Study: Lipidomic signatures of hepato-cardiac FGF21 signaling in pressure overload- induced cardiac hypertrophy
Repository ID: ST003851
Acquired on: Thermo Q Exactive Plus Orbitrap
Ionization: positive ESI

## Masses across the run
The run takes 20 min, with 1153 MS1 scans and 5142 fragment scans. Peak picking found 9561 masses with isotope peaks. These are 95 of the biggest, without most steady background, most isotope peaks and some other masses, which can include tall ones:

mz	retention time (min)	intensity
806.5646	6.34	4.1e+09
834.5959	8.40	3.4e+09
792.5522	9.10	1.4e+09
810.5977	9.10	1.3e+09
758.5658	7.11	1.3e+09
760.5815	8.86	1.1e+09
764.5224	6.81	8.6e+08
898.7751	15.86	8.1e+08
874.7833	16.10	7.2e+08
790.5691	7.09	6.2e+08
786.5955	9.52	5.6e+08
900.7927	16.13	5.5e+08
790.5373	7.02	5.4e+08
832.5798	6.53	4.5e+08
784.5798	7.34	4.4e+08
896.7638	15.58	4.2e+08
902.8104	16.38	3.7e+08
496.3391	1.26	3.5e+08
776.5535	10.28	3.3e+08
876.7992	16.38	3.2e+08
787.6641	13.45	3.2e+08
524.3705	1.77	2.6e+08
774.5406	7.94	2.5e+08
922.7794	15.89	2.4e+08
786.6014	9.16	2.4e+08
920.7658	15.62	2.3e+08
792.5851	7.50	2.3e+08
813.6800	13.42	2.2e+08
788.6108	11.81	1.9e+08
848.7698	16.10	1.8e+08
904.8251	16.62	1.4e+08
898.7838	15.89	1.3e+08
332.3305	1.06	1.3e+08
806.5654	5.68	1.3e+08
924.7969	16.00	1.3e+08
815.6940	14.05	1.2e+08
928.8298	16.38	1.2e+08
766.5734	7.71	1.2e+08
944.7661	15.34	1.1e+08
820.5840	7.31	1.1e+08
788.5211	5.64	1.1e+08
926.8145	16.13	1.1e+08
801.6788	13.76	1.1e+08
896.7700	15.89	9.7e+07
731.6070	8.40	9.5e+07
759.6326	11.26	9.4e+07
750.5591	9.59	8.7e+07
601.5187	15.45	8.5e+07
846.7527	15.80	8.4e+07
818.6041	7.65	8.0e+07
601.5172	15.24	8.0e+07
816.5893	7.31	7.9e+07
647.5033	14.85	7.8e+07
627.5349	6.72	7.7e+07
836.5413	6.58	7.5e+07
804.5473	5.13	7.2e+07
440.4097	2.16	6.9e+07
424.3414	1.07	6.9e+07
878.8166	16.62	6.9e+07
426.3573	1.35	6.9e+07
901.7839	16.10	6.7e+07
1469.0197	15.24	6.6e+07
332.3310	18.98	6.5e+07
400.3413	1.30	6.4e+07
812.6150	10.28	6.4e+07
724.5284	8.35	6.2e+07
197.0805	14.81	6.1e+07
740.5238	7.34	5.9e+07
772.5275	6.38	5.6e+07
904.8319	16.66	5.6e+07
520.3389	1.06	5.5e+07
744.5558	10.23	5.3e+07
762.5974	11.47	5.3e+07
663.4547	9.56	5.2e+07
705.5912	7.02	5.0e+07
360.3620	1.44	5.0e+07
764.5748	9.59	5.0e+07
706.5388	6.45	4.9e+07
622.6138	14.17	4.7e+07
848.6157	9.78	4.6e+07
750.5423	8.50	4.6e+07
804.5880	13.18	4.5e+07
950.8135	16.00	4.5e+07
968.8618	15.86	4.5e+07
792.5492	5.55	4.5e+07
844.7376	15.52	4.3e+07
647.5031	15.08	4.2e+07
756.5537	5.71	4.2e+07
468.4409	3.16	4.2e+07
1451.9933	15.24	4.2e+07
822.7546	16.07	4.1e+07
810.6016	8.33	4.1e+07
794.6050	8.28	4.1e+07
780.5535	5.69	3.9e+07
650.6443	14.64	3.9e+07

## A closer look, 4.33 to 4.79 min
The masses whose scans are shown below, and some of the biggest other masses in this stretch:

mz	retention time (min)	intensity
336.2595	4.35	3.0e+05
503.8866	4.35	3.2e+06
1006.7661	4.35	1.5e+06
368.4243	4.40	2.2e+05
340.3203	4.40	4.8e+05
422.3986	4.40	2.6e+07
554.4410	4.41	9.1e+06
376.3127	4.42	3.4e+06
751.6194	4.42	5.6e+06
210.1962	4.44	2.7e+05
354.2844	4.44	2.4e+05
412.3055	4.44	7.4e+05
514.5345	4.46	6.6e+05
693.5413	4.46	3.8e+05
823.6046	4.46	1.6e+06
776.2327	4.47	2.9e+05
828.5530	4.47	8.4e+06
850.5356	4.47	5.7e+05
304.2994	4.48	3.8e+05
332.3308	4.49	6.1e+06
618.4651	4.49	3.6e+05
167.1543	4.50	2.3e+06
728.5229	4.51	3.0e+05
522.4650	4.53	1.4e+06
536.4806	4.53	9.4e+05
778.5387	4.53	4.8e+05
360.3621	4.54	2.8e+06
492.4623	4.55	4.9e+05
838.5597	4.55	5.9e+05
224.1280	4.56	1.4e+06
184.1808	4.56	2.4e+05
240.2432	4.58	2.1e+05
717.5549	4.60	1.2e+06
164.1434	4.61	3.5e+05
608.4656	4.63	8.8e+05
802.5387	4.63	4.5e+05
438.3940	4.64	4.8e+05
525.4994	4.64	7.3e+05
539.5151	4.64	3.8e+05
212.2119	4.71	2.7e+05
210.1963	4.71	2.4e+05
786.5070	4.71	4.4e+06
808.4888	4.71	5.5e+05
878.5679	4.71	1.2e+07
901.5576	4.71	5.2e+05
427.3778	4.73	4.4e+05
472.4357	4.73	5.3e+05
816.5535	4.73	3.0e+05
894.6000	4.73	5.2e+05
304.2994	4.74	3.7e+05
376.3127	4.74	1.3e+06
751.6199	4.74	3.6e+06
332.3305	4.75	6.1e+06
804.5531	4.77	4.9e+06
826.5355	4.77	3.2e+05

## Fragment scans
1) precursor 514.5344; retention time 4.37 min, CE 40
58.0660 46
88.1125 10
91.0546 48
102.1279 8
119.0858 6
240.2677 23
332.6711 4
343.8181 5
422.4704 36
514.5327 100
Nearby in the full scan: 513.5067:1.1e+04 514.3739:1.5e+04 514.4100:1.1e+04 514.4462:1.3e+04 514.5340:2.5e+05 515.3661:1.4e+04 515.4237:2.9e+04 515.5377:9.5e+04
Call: Ion C36H68N+, likely [M]+ of C36H68N; structure open. Class: Benzene and substituted derivatives.
Peaks: 58.0660 C3H8N+; 88.1125 C5H14N+; 91.0546 C7H7+; 102.1279 C6H16N+; 119.0858 C9H11+; 514.5327 C36H68N+ precursor

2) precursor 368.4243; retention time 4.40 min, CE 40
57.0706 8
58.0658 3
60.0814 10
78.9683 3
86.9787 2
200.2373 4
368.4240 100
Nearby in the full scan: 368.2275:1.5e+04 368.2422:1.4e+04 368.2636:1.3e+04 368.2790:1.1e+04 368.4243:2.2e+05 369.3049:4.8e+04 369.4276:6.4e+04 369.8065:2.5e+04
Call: The ion is C25H54N+. Class: Organonitrogen compounds.
Peaks: 57.0706 C4H9+; 58.0658 C3H8N+; 60.0814 C3H10N+; 200.2373 C13H30N+; 368.4240 C25H54N+ precursor

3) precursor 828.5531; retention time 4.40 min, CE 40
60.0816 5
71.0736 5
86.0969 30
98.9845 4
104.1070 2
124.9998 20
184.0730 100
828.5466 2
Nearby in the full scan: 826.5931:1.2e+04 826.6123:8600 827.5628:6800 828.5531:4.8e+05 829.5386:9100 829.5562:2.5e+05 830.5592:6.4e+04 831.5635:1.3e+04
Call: Fragments are those of a phosphatidylcholine. Mass fits PC 40:9, C48H78NO8P, as [M+H]+.
Peaks: 60.0816 C3H10N+; 86.0969 C5H12N+; 98.9845 H4O4P+; 124.9998 C2H6O4P+; 184.0730 C5H15NO4P+; 828.5466 C48H79NO8P+ precursor

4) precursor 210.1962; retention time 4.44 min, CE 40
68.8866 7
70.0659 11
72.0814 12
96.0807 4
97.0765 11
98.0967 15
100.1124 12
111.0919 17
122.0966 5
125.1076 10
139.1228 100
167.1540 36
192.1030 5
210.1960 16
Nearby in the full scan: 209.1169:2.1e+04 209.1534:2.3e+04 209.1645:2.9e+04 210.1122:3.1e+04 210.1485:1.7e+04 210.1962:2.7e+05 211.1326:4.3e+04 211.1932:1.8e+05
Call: The ion is C12H24N3+.
Peaks: 70.0659 C4H8N+; 72.0814 C4H10N+; 97.0765 C5H9N2+; 98.0967 C6H12N+; 100.1124 C6H14N+; 111.0919 C6H11N2+ (loss of C6H13N); 122.0966 C8H12N+ (loss of C4H12N2); 125.1076 C7H13N2+ (loss of C5H11N); 139.1228 C8H15N2+ (loss of C4H9N); 167.1540 C10H19N2+ (loss of C2H5N); 210.1960 C12H24N3+ precursor

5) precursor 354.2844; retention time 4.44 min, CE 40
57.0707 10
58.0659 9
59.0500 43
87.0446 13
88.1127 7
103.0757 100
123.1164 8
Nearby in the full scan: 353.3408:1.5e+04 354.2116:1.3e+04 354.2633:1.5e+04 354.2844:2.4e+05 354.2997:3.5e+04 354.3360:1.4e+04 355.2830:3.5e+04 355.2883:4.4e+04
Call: Ion C17H40NO6+, likely [M+NH4]+ of C17H36O6; structure open.
Ranked candidates for C17H36O6 [M+NH4]+: CCCCOCCOCCOCOCCOCCOCCCC 0.28; something else 0.72
Peaks: 57.0707 C4H9+; 59.0500 C3H7O+; 87.0446 C4H7O2+; 103.0757 C5H11O2+; 123.1164 C9H15+

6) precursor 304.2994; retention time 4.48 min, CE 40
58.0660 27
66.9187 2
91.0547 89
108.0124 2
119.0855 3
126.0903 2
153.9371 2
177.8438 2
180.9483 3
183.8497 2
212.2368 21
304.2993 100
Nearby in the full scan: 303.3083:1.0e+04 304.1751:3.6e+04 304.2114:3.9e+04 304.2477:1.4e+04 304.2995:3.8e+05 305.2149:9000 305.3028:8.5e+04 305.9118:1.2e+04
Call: Benzododecinium, CCCCCCCCCCCC[N+](C)(C)Cc1ccccc1 or a close isomer (C21H38N, [M]+). Class: Benzene and substituted derivatives.
Peaks: 58.0660 C3H8N+; 91.0547 C7H7+; 212.2368 C14H30N+ (loss of C7H8); 304.2993 C21H38N+ precursor

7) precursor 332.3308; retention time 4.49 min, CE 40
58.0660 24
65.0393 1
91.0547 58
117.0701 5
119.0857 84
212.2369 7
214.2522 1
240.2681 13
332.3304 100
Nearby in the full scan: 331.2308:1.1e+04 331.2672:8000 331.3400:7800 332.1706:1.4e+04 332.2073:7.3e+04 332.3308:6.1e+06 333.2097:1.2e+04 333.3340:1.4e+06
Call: Best ion formula, uncertain: C23H42N+.
Ranked candidates for C23H42N [M]+: dodecyl-[(4-ethylphenyl)methyl]-dimethylazanium, CCCCCCCCCCCC[N+](C)(C)Cc1ccc(CC)cc1 0.27; Benzyl-dimethyl-tetradecylammonium, CCCCCCCCCCCCCC[N+](C)(C)Cc1ccccc1 0.08; dodecyl-dimethyl-(1-phenylpropan-2-yl)azanium, CCCCCCCCCCCC[N+](C)(C)C(C)Cc1ccccc1 0.06; something else 0.59
Peaks: 58.0660 C3H8N+; 91.0547 C7H7+; 117.0701 C9H9+; 119.0857 C9H11+; 212.2369 C14H30N+; 240.2681 C16H34N+ (loss of C7H8); 332.3304 C23H42N+ precursor

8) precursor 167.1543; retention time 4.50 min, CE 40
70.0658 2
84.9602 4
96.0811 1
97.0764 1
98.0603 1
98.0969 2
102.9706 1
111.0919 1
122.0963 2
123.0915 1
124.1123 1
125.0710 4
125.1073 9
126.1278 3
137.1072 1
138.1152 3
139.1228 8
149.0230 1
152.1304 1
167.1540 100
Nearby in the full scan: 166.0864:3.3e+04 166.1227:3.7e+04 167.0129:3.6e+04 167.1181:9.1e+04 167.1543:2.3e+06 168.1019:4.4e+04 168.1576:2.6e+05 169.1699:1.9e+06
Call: The ion is C10H19N2+.
Peaks: 70.0658 C4H8N+ (loss of C6H11N); 96.0811 C6H10N+ (loss of C4H9N); 97.0764 C5H9N2+ (loss of C5H10); 98.0969 C6H12N+ (loss of C4H7N); 111.0919 C6H11N2+ (loss of C4H8); 122.0963 C8H12N+ (loss of C2H7N); 123.0915 C7H11N2+ (loss of C3H8); 124.1123 C8H14N+ (loss of C2H5N); 125.1073 C7H13N2+ (loss of C3H6); 126.1278 C8H16N+ (loss of C2H3N); 137.1072 C8H13N2+ (loss of C2H6); 139.1228 C8H15N2+ (loss of C2H4); 167.1540 C10H19N2+ precursor

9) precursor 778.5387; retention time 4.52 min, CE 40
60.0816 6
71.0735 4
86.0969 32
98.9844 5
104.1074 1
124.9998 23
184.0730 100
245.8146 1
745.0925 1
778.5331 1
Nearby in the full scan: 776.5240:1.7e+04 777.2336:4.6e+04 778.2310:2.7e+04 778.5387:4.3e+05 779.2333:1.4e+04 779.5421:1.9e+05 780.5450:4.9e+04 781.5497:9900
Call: [M+H]+ of PC 36:6, C44H76NO8P (rule-based lipid annotation).
Peaks: 60.0816 C3H10N+; 86.0969 C5H12N+; 98.9844 H4O4P+; 124.9998 C2H6O4P+; 184.0730 C5H15NO4P+; 778.5331 C44H77NO8P+ precursor

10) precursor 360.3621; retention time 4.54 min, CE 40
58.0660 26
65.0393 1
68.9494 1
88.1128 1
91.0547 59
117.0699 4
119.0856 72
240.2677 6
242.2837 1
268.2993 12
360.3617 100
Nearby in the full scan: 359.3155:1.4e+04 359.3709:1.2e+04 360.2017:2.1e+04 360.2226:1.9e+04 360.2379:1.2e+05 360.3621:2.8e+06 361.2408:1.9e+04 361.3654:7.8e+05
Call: The ion is C25H46N+.
Peaks: 58.0660 C3H8N+; 91.0547 C7H7+; 117.0699 C9H9+; 119.0856 C9H11+; 268.2993 C18H38N+ (loss of C7H8); 360.3617 C25H46N+ precursor

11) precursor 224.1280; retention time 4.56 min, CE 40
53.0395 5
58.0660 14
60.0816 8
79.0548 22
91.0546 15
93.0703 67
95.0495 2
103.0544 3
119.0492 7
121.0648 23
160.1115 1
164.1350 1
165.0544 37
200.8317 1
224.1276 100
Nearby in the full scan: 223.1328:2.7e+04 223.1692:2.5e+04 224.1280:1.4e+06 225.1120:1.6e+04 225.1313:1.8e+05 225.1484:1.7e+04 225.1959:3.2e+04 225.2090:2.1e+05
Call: The ion is C12H18NO3+.
Ranked candidates for C12H18NO3 [M]+: tyrosine betaine, C[N+](C)(C)C(Cc1ccc(O)cc1)C(=O)O 0.10; C[N+](C)(C)CC(OC(=O)O)c1ccccc1 (in silico) 0.05; something else 0.85
Peaks: 53.0395 C4H5+; 58.0660 C3H8N+; 60.0816 C3H10N+; 79.0548 C6H7+; 91.0546 C7H7+; 93.0703 C7H9+; 119.0492 C8H7O+; 121.0648 C8H9O+; 165.0544 C9H9O3+ (loss of C3H9N); 224.1276 C12H18NO3+ precursor

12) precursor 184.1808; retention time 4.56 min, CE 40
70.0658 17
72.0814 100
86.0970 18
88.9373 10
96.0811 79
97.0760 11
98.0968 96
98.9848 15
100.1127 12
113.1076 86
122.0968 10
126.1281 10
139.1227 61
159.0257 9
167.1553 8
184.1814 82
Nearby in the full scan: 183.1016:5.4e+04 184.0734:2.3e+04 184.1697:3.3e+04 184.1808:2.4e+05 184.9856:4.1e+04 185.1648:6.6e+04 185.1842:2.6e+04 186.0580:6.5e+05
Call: The ion is C10H22N3+.
Ranked candidates for C10H21N3 [M+H]+: N'-(3,4,5,6-tetrahydro-2H-azepin-7-yl)butane-1,4-diamine, NCCCCNC1=NCCCCC1 0.21; something else 0.79
Peaks: 70.0658 C4H8N+; 72.0814 C4H10N+; 86.0970 C5H12N+ (loss of C5H10N2); 96.0811 C6H10N+ (loss of C4H12N2); 97.0760 C5H9N2+ (loss of C5H13N); 98.0968 C6H12N+ (loss of C4H10N2); 100.1127 C6H14N+ (loss of C4H8N2); 113.1076 C6H13N2+ (loss of C4H9N); 126.1281 C8H16N+ (loss of C2H6N2); 139.1227 C8H15N2+ (loss of C2H7N); 167.1553 C10H19N2+ (loss of NH3); 184.1814 C10H22N3+ precursor

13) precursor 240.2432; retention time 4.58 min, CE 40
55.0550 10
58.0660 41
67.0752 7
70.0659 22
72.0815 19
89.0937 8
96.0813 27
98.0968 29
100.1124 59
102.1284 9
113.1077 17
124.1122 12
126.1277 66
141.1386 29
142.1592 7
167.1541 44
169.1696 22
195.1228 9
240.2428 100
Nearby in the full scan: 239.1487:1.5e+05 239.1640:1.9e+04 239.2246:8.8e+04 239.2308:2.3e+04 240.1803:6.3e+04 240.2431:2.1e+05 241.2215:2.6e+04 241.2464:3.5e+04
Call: The ion is C14H30N3+.
Peaks: 55.0550 C4H7+; 58.0660 C3H8N+; 70.0659 C4H8N+; 72.0815 C4H10N+; 96.0813 C6H10N+; 98.0968 C6H12N+; 100.1124 C6H14N+; 102.1284 C6H16N+; 113.1077 C6H13N2+; 124.1122 C8H14N+; 126.1277 C8H16N+; 141.1386 C8H17N2+ (loss of C6H13N); 142.1592 C9H20N+ (loss of C5H10N2); 167.1541 C10H19N2+ (loss of C4H11N); 169.1696 C10H21N2+ (loss of C4H9N); 240.2428 C14H30N3+ precursor

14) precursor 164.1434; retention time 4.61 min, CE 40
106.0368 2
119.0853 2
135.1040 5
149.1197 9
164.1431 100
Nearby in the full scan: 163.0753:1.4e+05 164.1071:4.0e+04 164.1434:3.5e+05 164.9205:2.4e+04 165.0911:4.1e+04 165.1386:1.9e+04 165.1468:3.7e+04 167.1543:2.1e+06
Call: Ion C11H18N+, likely [M+H]+ of C11H17N; structure open.
Peaks: 119.0853 C9H11+ (loss of C2H7N); 135.1040 C9H13N+•; 149.1197 C10H15N+•; 164.1431 C11H18N+ precursor

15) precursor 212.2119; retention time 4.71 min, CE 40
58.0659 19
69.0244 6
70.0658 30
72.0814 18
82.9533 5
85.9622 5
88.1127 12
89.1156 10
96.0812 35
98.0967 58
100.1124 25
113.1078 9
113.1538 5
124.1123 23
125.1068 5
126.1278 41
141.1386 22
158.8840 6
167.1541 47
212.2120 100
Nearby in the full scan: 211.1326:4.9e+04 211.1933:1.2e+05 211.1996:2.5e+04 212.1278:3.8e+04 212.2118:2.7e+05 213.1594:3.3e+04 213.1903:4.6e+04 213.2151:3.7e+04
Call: The ion is C12H26N3+. Another ion of the same compound would help confirm this.
Peaks: 58.0659 C3H8N+; 70.0658 C4H8N+; 72.0814 C4H10N+; 88.1127 C5H14N+; 96.0812 C6H10N+; 98.0967 C6H12N+; 100.1124 C6H14N+; 113.1078 C6H13N2+ (loss of C6H13N); 124.1123 C8H14N+ (loss of C4H12N2); 125.1068 C7H13N2+ (loss of C5H13N); 126.1278 C8H16N+ (loss of C4H10N2); 141.1386 C8H17N2+ (loss of C4H9N); 167.1541 C10H19N2+ (loss of C2H7N); 212.2120 C12H26N3+ precursor

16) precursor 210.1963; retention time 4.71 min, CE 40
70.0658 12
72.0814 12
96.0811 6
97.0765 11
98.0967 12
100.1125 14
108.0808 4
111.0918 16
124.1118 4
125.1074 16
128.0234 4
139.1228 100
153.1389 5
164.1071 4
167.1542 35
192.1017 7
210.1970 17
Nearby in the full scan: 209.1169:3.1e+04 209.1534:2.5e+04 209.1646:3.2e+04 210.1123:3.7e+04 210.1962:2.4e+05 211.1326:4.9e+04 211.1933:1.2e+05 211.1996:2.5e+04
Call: The ion is C12H24N3+.
Peaks: 70.0658 C4H8N+; 72.0814 C4H10N+; 96.0811 C6H10N+; 97.0765 C5H9N2+; 98.0967 C6H12N+; 100.1125 C6H14N+; 111.0918 C6H11N2+ (loss of C6H13N); 124.1118 C8H14N+ (loss of C4H10N2); 125.1074 C7H13N2+ (loss of C5H11N); 139.1228 C8H15N2+ (loss of C4H9N); 153.1389 C9H17N2+ (loss of C3H7N); 167.1542 C10H19N2+ (loss of C2H5N); 210.1970 C12H24N3+ precursor

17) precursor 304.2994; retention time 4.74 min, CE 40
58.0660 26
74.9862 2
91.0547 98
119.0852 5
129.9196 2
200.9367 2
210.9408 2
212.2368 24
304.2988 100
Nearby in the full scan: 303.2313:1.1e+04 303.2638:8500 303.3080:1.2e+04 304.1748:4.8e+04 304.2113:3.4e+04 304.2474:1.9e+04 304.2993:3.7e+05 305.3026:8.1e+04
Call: Benzododecinium, CCCCCCCCCCCC[N+](C)(C)Cc1ccccc1 or a close isomer (C21H38N, [M]+).
Peaks: 58.0660 C3H8N+; 91.0547 C7H7+; 119.0852 C9H11+; 212.2368 C14H30N+ (loss of C7H8); 304.2988 C21H38N+ precursor

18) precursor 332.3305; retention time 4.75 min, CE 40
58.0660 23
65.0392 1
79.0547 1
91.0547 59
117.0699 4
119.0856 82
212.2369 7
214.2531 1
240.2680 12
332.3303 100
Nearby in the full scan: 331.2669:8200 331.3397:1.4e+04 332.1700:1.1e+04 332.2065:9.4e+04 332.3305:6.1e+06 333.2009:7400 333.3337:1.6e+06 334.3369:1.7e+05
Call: Best ion formula, uncertain: C23H42N+.
Ranked candidates for C23H42N [M]+: dodecyl-[(4-ethylphenyl)methyl]-dimethylazanium, CCCCCCCCCCCC[N+](C)(C)Cc1ccc(CC)cc1 0.27; Benzyl-dimethyl-tetradecylammonium, CCCCCCCCCCCCCC[N+](C)(C)Cc1ccccc1 0.08; dodecyl-dimethyl-(1-phenylpropan-2-yl)azanium, CCCCCCCCCCCC[N+](C)(C)C(C)Cc1ccccc1 0.06; something else 0.59
Peaks: 58.0660 C3H8N+; 91.0547 C7H7+; 117.0699 C9H9+; 119.0856 C9H11+; 212.2369 C14H30N+; 240.2680 C16H34N+ (loss of C7H8); 332.3303 C23H42N+ precursor

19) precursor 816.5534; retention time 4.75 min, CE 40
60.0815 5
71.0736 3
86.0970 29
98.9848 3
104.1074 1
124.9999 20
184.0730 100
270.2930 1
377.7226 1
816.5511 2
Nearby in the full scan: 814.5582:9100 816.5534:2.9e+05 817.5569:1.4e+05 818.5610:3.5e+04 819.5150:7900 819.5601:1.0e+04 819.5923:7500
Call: Level 4: C47H79NO8P+.
Peaks: 60.0815 C3H10N+; 86.0970 C5H12N+; 124.9999 C2H6O4P+; 184.0730 C5H15NO4P+; 816.5511 C47H79NO8P+ precursor

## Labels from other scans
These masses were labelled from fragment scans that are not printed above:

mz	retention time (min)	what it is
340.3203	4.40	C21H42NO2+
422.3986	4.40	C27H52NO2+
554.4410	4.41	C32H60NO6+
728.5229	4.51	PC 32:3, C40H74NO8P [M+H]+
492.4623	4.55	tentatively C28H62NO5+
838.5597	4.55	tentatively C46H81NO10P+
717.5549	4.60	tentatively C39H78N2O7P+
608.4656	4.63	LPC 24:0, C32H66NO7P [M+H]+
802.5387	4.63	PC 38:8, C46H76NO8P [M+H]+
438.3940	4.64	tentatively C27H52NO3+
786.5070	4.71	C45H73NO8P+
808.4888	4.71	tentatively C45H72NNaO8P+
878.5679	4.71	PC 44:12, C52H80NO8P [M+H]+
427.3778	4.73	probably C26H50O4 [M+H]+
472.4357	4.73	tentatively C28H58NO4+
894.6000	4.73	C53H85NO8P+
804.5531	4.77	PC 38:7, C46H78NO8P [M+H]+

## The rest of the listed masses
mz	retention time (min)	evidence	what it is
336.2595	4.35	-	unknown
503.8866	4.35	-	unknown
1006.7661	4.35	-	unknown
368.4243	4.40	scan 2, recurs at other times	C25H54N+ (perhaps background, or a peak's tail)
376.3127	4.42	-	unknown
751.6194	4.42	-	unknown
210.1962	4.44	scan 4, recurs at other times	C12H24N3+ (perhaps background, or a peak's tail)
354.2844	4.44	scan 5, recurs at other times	probably C17H36O6 [M+NH4]+ (perhaps background, or a peak's tail)
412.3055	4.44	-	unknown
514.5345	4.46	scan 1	probably C36H68N [M]+
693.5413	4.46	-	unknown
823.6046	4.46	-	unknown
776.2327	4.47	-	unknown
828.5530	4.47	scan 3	PC 40:9, C48H78NO8P [M+H]+
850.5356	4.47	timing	probably [M+Na]+ of the molecule that gives 828.5530 (PC 40:9)
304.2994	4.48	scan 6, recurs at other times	Benzododecinium or an isomer, C21H38N [M]+, usually a lab contaminant (perhaps background, or a peak's tail)
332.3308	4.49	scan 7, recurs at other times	tentatively C23H42N+ (perhaps background, or a peak's tail)
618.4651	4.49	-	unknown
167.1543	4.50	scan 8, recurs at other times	C10H19N2+ (perhaps background, or a peak's tail)
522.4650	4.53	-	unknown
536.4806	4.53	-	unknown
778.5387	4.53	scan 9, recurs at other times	PC 36:6, C44H76NO8P [M+H]+ (perhaps background, or a peak's tail)
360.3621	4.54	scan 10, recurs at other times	C25H46N+ (perhaps background, or a peak's tail)
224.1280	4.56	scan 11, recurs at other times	C12H18NO3+ (perhaps background, or a peak's tail)
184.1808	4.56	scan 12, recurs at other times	C10H22N3+ (perhaps background, or a peak's tail)
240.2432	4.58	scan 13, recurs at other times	C14H30N3+ (perhaps background, or a peak's tail)
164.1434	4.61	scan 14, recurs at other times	probably C11H17N [M+H]+ (perhaps background, or a peak's tail)
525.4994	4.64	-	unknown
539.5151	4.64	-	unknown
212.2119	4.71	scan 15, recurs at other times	probably C12H26N3+ (perhaps background, or a peak's tail)
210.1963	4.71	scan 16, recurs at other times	C12H24N3+ (perhaps background, or a peak's tail)
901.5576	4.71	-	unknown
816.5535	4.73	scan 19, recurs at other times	C47H79NO8P+ (perhaps background, or a peak's tail)
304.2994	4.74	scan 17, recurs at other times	Benzododecinium or an isomer, C21H38N [M]+, usually a lab contaminant (perhaps background, or a peak's tail)
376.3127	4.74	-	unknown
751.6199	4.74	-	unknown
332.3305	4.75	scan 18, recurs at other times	tentatively C23H42N+ (perhaps background, or a peak's tail)
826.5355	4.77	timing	probably [M+Na]+ of the molecule that gives 804.5531 (PC 38:7)

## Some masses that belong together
- At 4.47 min, 2 masses probably come from one molecule, PC 40:9 (C48H78NO8P): 828.5530 [M+H]+ and 850.5356 [M+Na]+.
- At 4.77 min, 2 masses probably come from one molecule, PC 38:7 (C46H78NO8P): 804.5531 [M+H]+ and 826.5355 [M+Na]+.